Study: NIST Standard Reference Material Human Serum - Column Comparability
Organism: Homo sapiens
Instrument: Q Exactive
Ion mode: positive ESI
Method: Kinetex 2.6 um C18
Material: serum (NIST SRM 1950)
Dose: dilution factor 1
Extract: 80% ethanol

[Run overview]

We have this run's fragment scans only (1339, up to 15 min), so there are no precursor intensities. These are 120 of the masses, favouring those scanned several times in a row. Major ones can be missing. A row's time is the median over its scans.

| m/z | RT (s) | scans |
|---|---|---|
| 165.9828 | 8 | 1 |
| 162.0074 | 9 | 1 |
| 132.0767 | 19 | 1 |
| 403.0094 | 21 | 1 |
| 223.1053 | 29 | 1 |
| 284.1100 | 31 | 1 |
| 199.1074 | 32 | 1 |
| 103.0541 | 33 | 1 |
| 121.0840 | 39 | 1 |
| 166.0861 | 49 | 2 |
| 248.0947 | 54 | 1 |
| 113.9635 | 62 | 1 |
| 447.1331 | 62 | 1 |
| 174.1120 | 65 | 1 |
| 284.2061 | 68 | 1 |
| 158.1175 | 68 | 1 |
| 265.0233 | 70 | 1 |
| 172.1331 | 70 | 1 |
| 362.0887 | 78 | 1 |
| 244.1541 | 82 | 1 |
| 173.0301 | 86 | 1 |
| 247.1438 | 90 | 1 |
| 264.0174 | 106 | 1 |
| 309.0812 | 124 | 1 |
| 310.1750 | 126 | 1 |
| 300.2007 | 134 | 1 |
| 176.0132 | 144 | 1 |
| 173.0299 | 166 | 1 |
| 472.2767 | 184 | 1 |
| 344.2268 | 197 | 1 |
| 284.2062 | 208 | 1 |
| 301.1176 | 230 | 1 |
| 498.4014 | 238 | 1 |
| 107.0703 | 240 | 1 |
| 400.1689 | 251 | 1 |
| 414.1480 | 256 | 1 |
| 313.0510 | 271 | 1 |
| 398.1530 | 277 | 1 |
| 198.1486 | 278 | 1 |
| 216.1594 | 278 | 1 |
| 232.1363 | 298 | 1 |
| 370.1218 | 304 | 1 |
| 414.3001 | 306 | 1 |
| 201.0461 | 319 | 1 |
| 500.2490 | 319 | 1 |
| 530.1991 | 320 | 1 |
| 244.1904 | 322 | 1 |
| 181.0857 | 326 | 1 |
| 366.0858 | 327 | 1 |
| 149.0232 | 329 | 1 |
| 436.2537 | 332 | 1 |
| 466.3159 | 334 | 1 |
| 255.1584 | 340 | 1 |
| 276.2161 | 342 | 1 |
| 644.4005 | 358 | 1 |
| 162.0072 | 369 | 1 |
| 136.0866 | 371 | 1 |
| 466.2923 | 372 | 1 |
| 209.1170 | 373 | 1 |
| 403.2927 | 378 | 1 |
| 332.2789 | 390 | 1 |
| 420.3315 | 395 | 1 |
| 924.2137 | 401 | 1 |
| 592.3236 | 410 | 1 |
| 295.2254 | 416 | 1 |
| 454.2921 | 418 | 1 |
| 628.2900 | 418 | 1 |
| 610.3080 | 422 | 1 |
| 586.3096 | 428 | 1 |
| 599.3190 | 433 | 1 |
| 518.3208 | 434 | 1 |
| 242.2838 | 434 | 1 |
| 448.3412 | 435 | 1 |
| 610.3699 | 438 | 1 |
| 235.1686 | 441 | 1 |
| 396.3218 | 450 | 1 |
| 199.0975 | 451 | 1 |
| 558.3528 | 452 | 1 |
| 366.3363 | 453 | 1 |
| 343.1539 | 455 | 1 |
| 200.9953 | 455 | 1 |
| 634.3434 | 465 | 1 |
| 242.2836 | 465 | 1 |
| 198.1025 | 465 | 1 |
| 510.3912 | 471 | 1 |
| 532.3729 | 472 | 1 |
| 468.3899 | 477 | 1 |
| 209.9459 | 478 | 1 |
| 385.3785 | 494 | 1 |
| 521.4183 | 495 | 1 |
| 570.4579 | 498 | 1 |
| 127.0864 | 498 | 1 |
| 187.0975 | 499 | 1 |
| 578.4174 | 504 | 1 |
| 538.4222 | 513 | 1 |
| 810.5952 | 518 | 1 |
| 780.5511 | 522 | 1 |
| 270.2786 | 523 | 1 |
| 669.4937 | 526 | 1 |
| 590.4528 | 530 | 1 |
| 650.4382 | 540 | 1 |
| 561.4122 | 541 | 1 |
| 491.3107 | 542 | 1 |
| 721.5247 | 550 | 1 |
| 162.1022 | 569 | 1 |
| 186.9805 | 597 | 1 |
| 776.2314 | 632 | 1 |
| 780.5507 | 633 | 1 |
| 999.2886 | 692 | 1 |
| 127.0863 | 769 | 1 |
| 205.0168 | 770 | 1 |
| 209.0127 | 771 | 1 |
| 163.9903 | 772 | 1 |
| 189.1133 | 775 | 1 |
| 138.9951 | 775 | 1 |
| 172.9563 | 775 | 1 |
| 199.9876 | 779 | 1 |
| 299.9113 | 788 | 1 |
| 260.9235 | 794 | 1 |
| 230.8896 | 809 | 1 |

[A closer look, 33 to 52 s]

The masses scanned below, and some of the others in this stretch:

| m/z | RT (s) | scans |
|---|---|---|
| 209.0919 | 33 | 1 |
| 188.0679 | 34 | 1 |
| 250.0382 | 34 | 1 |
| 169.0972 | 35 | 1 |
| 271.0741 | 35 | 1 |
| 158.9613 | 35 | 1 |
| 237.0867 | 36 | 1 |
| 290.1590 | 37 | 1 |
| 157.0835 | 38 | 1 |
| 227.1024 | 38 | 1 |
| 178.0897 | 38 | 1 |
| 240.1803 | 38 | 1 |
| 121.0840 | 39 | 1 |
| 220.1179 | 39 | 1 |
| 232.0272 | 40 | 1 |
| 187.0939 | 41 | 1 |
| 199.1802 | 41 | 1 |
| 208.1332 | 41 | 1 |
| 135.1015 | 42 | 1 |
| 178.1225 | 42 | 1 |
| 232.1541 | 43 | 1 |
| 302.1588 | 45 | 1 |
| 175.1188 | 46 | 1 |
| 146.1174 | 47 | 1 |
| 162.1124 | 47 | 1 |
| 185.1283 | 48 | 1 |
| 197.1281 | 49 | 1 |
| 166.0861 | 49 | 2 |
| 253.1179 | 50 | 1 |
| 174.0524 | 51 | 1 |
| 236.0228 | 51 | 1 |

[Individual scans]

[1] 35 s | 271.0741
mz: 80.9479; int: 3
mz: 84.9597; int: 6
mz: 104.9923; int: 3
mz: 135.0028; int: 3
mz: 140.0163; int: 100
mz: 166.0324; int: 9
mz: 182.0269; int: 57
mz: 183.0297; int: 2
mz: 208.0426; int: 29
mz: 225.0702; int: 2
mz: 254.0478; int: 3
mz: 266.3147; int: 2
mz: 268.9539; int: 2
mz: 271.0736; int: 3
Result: Likely 3-(Cystein-S-yl)paracetamol, CC(=O)Nc1ccc(O)c(SCC(N)C(=O)O)c1 (C11H14N2O4S, [M+H]+). Estimated probability 0.76. Likely class: Carboxylic acids and derivatives.
Ranked candidates for C11H14N2O4S [M+H]+:
3-(Cystein-S-yl)paracetamol, CC(=O)Nc1ccc(O)c(SCC(N)C(=O)O)c1 (0.76)
other (0.24)
Peak assignments:
140.0163: C6H6NOS+
166.0324: C8H8NOS+
182.0269: C8H8NO2S+ (piece *Sc1cc(NC(C)=O)ccc1O)
208.0426: C10H10NO2S+ loss of CH5NO2
271.0736: C11H15N2O4S+ (precursor)

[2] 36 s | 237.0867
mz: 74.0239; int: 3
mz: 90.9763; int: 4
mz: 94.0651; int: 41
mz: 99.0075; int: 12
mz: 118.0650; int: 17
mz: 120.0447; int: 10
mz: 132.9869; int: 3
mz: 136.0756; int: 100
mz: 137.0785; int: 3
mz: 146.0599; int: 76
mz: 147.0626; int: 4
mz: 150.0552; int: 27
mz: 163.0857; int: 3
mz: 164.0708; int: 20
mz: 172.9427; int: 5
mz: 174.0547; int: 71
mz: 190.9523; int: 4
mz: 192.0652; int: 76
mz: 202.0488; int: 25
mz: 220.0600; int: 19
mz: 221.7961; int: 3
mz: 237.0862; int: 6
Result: C11H12N2O4, seen as [M+H]+. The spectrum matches Formylkynurenine, c1ccc(NC=O)c(C(=O)CC(N)C(=O)O)c1 (MSI level 2). Regioisomers cannot be ruled out by MS2. (Organic oxygen compounds > Organooxygen compounds).
Peak assignments:
74.0239: C2H4NO2+
94.0651: C6H8N+
99.0075: C4H3O3+
118.0650: C8H8N+
120.0447: C7H6NO+ (piece *c1ccccc1NC=O)
136.0756: C8H10NO+
146.0599: C9H8NO+ loss of C2H5NO3
150.0552: C8H8NO2+ (piece *C(=O)c1ccccc1NC=O)
163.0857: C9H11N2O+ loss of C2H2O3
164.0708: C9H10NO2+ (piece *CC(=O)c1ccccc1NC=O)
174.0547: C10H8NO2+ loss of CH5NO2
192.0652: C10H10NO3+ loss of CH3NO
202.0488: C11H8NO3+ loss of H2O + NH3
220.0600: C11H10NO4+ loss of NH3
237.0862: C11H13N2O4+ (precursor)

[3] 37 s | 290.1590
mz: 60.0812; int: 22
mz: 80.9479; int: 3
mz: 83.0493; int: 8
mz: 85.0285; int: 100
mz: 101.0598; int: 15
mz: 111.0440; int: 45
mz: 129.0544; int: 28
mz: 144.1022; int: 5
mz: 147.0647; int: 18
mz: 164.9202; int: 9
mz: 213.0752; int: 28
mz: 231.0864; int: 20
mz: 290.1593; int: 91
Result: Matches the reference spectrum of CAR 6:1;O2: C13H23NO6, ion [M+H]+. (acylcarnitine).
Peak assignments:
60.0812: C3H10N+
83.0493: C5H7O+
85.0285: C4H5O2+
101.0598: C5H9O2+
111.0440: C6H7O2+
129.0544: C6H9O3+
144.1022: C7H14NO2+
213.0752: C10H13O5+
231.0864: C10H15O6+ loss of C3H9N
290.1593: C13H24NO6+ (precursor)

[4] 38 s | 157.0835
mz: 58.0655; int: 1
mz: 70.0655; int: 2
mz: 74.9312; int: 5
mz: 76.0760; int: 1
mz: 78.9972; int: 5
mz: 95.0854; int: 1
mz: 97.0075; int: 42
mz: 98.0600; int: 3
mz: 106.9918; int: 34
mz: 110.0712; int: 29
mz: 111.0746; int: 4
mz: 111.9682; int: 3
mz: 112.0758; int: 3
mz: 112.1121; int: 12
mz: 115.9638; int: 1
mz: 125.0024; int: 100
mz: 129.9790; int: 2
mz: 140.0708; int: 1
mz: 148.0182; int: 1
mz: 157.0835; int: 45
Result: The ion is C6H14NaO3+. Another ion of the same compound would help confirm this. Some main peaks are unassigned, so the spectrum may be mixed.

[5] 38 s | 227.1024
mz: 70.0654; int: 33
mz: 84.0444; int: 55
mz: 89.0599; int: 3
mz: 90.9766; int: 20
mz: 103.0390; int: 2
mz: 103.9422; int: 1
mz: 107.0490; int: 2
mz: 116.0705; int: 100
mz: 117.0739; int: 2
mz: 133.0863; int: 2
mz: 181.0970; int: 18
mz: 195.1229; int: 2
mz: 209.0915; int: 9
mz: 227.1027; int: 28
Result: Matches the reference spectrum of PyroGlu-Pro. Formula C10H14N2O4, ion [M+H]+, structure N1(C(=O)C2CCC(=O)N2)CCCC1C(=O)O. Compound class: Carboxylic acids and derivatives.
Peak assignments:
70.0654: C4H8N+ pyrrolinium (proline/pyrrolidine immonium)
84.0444: C4H6NO+ (piece *C1CCC(=O)N1)
116.0705: C5H10NO2+
181.0970: C9H13N2O2+ loss of CH2O2
209.0915: C10H13N2O3+ loss of H2O
227.1027: C10H15N2O4+ (precursor)

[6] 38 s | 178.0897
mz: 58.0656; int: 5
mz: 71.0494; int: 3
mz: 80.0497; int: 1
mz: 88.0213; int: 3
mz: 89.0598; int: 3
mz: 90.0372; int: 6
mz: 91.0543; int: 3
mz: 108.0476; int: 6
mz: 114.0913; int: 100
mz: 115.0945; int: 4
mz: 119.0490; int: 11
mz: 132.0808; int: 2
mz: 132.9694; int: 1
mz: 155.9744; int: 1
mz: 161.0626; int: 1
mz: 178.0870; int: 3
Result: Tentative composition C7H16NO2S+. This spectrum alone may not be enough to confirm it. Estimated probability 0.84.
Peak assignments:
58.0656: C3H8N+
90.0372: C3H8NS+ loss of C4H8O2
108.0476: C3H10NOS+ loss of C4H6O
114.0913: C6H12NO+ loss of CH4OS

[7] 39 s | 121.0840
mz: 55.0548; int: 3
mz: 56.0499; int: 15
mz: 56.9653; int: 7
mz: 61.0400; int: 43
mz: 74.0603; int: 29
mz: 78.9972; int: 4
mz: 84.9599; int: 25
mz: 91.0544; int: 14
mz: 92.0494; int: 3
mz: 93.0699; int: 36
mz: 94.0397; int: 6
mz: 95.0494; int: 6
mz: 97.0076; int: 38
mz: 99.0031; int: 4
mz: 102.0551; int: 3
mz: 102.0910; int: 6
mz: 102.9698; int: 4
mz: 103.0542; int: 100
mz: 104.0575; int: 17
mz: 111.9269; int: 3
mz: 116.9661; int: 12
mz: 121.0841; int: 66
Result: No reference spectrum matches. No formula scored well. By mass alone: 74.0603 C3H8NO+.

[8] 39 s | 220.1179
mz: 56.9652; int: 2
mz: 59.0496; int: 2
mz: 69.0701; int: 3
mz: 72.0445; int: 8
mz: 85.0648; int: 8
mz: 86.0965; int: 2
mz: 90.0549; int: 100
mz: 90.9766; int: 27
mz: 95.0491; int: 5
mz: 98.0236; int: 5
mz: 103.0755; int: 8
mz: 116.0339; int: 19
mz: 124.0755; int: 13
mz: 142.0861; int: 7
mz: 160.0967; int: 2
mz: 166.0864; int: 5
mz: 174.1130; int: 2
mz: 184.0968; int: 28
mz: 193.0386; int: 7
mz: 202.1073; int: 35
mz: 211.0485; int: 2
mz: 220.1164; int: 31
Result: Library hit: pantothenic acid; C9H17NO5; [M+H]+; CC(C)(CO)C(O)C(=O)NCCC(=O)O. Regioisomers cannot be ruled out by MS2. Class: Organooxygen compounds.
Peak assignments:
59.0496: C3H7O+
69.0701: C5H9+
72.0445: C3H6NO+
85.0648: C5H9O+
86.0965: C5H12N+
90.0549: C3H8NO2+
95.0491: C6H7O+
98.0236: C4H4NO2+
103.0755: C5H11O2+ (piece *C(O)C(C)(C)CO)
116.0339: C4H6NO3+ (piece *C(=O)NCCC(=O)O)
124.0755: C7H10NO+
142.0861: C7H12NO2+ loss of C2H6O3
160.0967: C7H14NO3+ (piece *CNC(=O)C(O)C(C)(C)CO)
166.0864: C9H12NO2+ loss of 3 H2O
174.1130: C8H16NO3+ loss of CH2O2
184.0968: C9H14NO3+ loss of 2 H2O
202.1073: C9H16NO4+ loss of H2O
220.1164: C9H18NO5+ (precursor)

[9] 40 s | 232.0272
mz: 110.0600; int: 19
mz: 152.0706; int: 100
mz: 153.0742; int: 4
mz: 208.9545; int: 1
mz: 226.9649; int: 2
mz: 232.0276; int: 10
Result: [M+H]+ of C8H9NO5S; best candidate, uncertain: Paracetamol sulfate, CC(=O)Nc1ccc(OS(=O)(=O)O)cc1. Estimated probability 0.59. Likely class: Organic sulfuric acids and derivatives.
Ranked candidates for C8H9NO5S [M+H]+:
Paracetamol sulfate, CC(=O)Nc1ccc(OS(=O)(=O)O)cc1 (0.59)
other (0.41)
Peak assignments:
110.0600: C6H8NO+
152.0706: C8H10NO2+ loss of SO3
232.0276: C8H10NO5S+ (precursor)

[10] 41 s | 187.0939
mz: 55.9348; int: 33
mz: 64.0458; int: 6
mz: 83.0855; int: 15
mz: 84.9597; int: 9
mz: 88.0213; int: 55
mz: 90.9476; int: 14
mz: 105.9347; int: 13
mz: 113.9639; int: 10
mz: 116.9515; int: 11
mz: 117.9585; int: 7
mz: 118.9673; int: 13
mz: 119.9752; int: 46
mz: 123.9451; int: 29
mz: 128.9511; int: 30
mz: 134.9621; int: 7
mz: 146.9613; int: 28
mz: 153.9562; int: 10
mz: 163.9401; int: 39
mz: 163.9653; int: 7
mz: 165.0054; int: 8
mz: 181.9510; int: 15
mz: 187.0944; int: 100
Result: The ion is C7H16NaO4+. Another ion of the same compound would help confirm this. Some main peaks are unassigned, so the spectrum may be mixed.

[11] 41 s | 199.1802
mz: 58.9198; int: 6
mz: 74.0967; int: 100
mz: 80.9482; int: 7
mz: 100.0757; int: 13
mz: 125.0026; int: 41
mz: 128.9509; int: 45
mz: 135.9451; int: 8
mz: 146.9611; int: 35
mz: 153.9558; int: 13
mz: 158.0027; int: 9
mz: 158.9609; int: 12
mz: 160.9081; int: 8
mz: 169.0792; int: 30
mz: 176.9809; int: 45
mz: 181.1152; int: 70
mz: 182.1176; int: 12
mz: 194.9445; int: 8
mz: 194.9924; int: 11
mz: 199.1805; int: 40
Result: C11H23N2O+; most likely C11H22N2O as [M+H]+. No structure assigned. Some main peaks are unassigned, so the spectrum may be mixed.

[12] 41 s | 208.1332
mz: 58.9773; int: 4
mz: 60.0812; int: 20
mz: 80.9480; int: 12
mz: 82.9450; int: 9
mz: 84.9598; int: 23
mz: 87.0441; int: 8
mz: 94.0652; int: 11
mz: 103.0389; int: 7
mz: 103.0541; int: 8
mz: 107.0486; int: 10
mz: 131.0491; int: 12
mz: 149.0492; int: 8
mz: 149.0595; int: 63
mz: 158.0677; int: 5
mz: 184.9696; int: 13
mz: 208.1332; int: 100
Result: The ion is C12H18NO2+. Estimated probability 0.98.
Peak assignments:
60.0812: C3H10N+
87.0441: C4H7O2+
94.0652: C6H8N+
103.0541: C8H7+
107.0486: C7H7O+
131.0491: C9H7O+
149.0595: C9H9O2+ loss of C3H9N
208.1332: C12H18NO2+ (precursor)

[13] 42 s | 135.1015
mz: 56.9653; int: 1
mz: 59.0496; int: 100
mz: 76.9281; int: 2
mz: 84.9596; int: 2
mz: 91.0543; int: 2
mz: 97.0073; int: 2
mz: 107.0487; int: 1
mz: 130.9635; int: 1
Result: C6H15O3+; most likely C6H14O3 as [M+H]+. No structure assigned. Estimated probability 0.96. Likely class: Organooxygen compounds.
Peak assignments:
59.0496: C3H7O+ loss of C3H8O2

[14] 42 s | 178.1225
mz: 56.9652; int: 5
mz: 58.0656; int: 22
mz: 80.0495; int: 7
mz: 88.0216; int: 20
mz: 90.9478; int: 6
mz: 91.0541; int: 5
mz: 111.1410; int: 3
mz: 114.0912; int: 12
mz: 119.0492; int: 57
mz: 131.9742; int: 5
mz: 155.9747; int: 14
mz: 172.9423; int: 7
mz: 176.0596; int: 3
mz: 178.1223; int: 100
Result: The ion is C11H16NO+. Estimated probability 1.00.
Ranked candidates for C11H16NO [M]+:
trimethyl(phenacyl)azanium, C[N+](C)(C)CC(=O)c1ccccc1 (0.25)
(2-formylphenyl)methyl-trimethylazanium, C[N+](C)(C)Cc1ccccc1C=O (0.11)
trimethyl-(4-methylbenzoyl)azanium, Cc1ccc(C(=O)[N+](C)(C)C)cc1 (0.05)
other (0.59)
Peak assignments:
58.0656: C3H8N+
80.0495: C5H6N+ loss of C6H10O
91.0541: C7H7+ loss of C4H9NO
114.0912: C6H12NO+ loss of C5H4
119.0492: C8H7O+ loss of C3H9N
178.1223: C11H16NO+ (precursor)

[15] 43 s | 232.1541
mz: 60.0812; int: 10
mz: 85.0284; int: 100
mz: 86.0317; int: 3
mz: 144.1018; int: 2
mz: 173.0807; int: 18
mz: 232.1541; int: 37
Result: Level 3: CAR 4:0 | C11H21NO4 | [M+H]+. The spectrum gives chain length, not branching or attachment site.
Peak assignments:
60.0812: C3H10N+
85.0284: C4H5O2+
173.0807: C8H13O4+ loss of C3H9N
232.1541: C11H22NO4+ (precursor)

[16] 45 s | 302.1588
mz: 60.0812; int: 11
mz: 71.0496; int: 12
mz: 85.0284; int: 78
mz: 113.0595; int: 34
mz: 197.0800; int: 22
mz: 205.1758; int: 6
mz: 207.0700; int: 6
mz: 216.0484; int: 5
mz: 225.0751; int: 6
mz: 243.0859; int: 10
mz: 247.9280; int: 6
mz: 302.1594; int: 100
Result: Level 3: CAR 7:2;O2 | C14H23NO6 | [M+H]+.
Peak assignments:
60.0812: C3H10N+
71.0496: C4H7O+
85.0284: C4H5O2+
113.0595: C6H9O2+
197.0800: C10H13O4+
225.0751: C11H13O5+
243.0859: C11H15O6+ loss of C3H9N
302.1594: C14H24NO6+ (precursor)

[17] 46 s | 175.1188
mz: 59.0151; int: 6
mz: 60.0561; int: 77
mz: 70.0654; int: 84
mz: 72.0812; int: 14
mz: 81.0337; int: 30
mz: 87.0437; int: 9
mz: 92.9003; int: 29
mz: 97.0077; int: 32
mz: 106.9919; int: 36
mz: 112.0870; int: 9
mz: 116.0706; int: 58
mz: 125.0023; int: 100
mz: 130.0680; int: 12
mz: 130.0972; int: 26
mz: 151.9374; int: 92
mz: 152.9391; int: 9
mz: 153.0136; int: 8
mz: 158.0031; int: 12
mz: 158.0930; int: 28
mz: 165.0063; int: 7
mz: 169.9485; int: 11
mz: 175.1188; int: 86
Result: The ion is C6H15N4O2+.

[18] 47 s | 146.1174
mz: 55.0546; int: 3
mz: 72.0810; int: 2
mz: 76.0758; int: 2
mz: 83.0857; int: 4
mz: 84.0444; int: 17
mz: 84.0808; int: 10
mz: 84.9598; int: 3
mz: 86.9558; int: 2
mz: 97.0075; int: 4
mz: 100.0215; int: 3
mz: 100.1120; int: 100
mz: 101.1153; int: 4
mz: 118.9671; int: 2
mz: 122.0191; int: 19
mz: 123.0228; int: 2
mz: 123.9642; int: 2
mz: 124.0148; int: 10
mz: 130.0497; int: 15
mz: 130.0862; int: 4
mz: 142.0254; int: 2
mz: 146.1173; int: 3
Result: The ion is C7H16NO2+. Estimated probability 1.00. Likely class: Carboxylic acids and derivatives.
Peak assignments:
83.0857: C6H11+ loss of CH5NO2
84.0444: C4H6NO+
84.0808: C5H10N+ loss of C2H6O2
100.1120: C6H14N+ loss of CH2O2
130.0862: C6H12NO2+ loss of CH4
146.1173: C7H16NO2+ (precursor)

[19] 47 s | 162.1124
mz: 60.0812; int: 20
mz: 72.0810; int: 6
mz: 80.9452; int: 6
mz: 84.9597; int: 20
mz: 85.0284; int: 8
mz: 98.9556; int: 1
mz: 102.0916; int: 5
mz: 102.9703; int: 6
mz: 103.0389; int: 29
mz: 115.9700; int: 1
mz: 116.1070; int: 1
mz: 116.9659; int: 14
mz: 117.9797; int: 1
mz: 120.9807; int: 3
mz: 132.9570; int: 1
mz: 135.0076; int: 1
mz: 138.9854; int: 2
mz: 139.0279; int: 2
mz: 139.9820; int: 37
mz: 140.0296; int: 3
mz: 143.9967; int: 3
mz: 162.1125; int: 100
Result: The ion is C7H16NO3+.

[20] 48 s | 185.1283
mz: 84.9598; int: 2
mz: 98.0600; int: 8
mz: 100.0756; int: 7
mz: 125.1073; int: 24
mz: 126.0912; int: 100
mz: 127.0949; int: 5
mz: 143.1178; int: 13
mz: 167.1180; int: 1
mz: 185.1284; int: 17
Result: The ion is C9H17N2O2+. Estimated probability 1.00.
Peak assignments:
98.0600: C5H8NO+ loss of C4H9NO
100.0756: C5H10NO+ loss of C4H7NO
125.1073: C7H13N2+ loss of C2H4O2
126.0912: C7H12NO+ loss of C2H5NO
143.1178: C7H15N2O+ loss of C2H2O
185.1284: C9H17N2O2+ (precursor)

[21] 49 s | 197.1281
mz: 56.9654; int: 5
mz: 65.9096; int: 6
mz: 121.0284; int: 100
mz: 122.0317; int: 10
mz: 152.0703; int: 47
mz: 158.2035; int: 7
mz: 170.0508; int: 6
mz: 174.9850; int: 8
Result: Tentative composition C10H17N2O2+. Some main peaks are unassigned, so the spectrum may be mixed.

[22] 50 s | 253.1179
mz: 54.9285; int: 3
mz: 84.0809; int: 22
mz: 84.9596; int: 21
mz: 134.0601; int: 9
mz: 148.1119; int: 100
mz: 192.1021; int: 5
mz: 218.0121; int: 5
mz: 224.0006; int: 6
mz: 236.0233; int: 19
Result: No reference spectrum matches. Ranked ion formulas (unconfirmed): C12H17N2O4+, score 0.56. Top candidate: [M+H]+ of C12H16N2O4. If C12H17N2O4+: fragment formulas: 192.1021 C11H14NO2+, 148.1119 C10H14N+, 134.0601 C8H8NO+, 84.0809 C5H10N+.

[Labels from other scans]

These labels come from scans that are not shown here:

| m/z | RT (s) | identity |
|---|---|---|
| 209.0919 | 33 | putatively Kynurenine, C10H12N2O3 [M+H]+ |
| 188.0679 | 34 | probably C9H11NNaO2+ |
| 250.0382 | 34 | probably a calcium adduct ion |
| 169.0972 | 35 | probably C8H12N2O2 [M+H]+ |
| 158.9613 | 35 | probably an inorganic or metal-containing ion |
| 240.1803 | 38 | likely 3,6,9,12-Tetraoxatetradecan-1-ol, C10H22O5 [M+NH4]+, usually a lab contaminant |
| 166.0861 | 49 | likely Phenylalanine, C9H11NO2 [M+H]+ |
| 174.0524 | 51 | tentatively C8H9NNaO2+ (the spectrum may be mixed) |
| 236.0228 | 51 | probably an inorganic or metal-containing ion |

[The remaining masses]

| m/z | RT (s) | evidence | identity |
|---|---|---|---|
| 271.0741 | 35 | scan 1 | likely 3-(Cystein-S-yl)paracetamol, C11H14N2O4S [M+H]+ |
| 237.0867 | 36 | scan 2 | putatively Formylkynurenine, C11H12N2O4 [M+H]+ |
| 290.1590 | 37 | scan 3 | putatively CAR 6:1;O2, C13H23NO6 [M+H]+ |
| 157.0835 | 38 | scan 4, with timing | probably [M+Na]+ of the molecule that gives 135.1015 (C6H14O3) |
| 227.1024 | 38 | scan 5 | putatively PyroGlu-Pro, C10H14N2O4 [M+H]+ |
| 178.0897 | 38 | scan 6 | tentatively C7H16NO2S+ |
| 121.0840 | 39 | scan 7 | unassigned |
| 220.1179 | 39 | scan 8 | putatively pantothenic acid, C9H17NO5 [M+H]+ |
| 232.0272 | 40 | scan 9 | tentatively Paracetamol sulfate, C8H9NO5S [M+H]+ |
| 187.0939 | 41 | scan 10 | probably C7H16NaO4+ (the spectrum may be mixed) |
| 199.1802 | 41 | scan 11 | probably C11H22N2O [M+H]+ (the spectrum may be mixed) |
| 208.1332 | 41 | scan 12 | C12H18NO2+ |
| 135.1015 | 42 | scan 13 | probably C6H14O3 [M+H]+ |
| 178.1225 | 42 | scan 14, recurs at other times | C11H16NO+ (perhaps background, or a peak's tail) |
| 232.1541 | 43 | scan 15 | CAR 4:0, C11H21NO4 [M+H]+ |
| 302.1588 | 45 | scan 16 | CAR 7:2;O2, C14H23NO6 [M+H]+ |
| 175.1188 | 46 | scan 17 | probably C6H15N4O2+ |
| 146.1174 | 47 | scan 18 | C7H16NO2+ |
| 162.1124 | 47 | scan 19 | probably C7H16NO3+ |
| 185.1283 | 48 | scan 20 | C9H17N2O2+ |
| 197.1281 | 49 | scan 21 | tentatively C10H17N2O2+ (the spectrum may be mixed) |
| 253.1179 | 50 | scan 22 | unassigned |

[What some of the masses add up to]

- At 42 s, 2 masses probably come from one molecule, C6H14O3: 135.1015 [M+H]+ and 157.0835 [M+Na]+.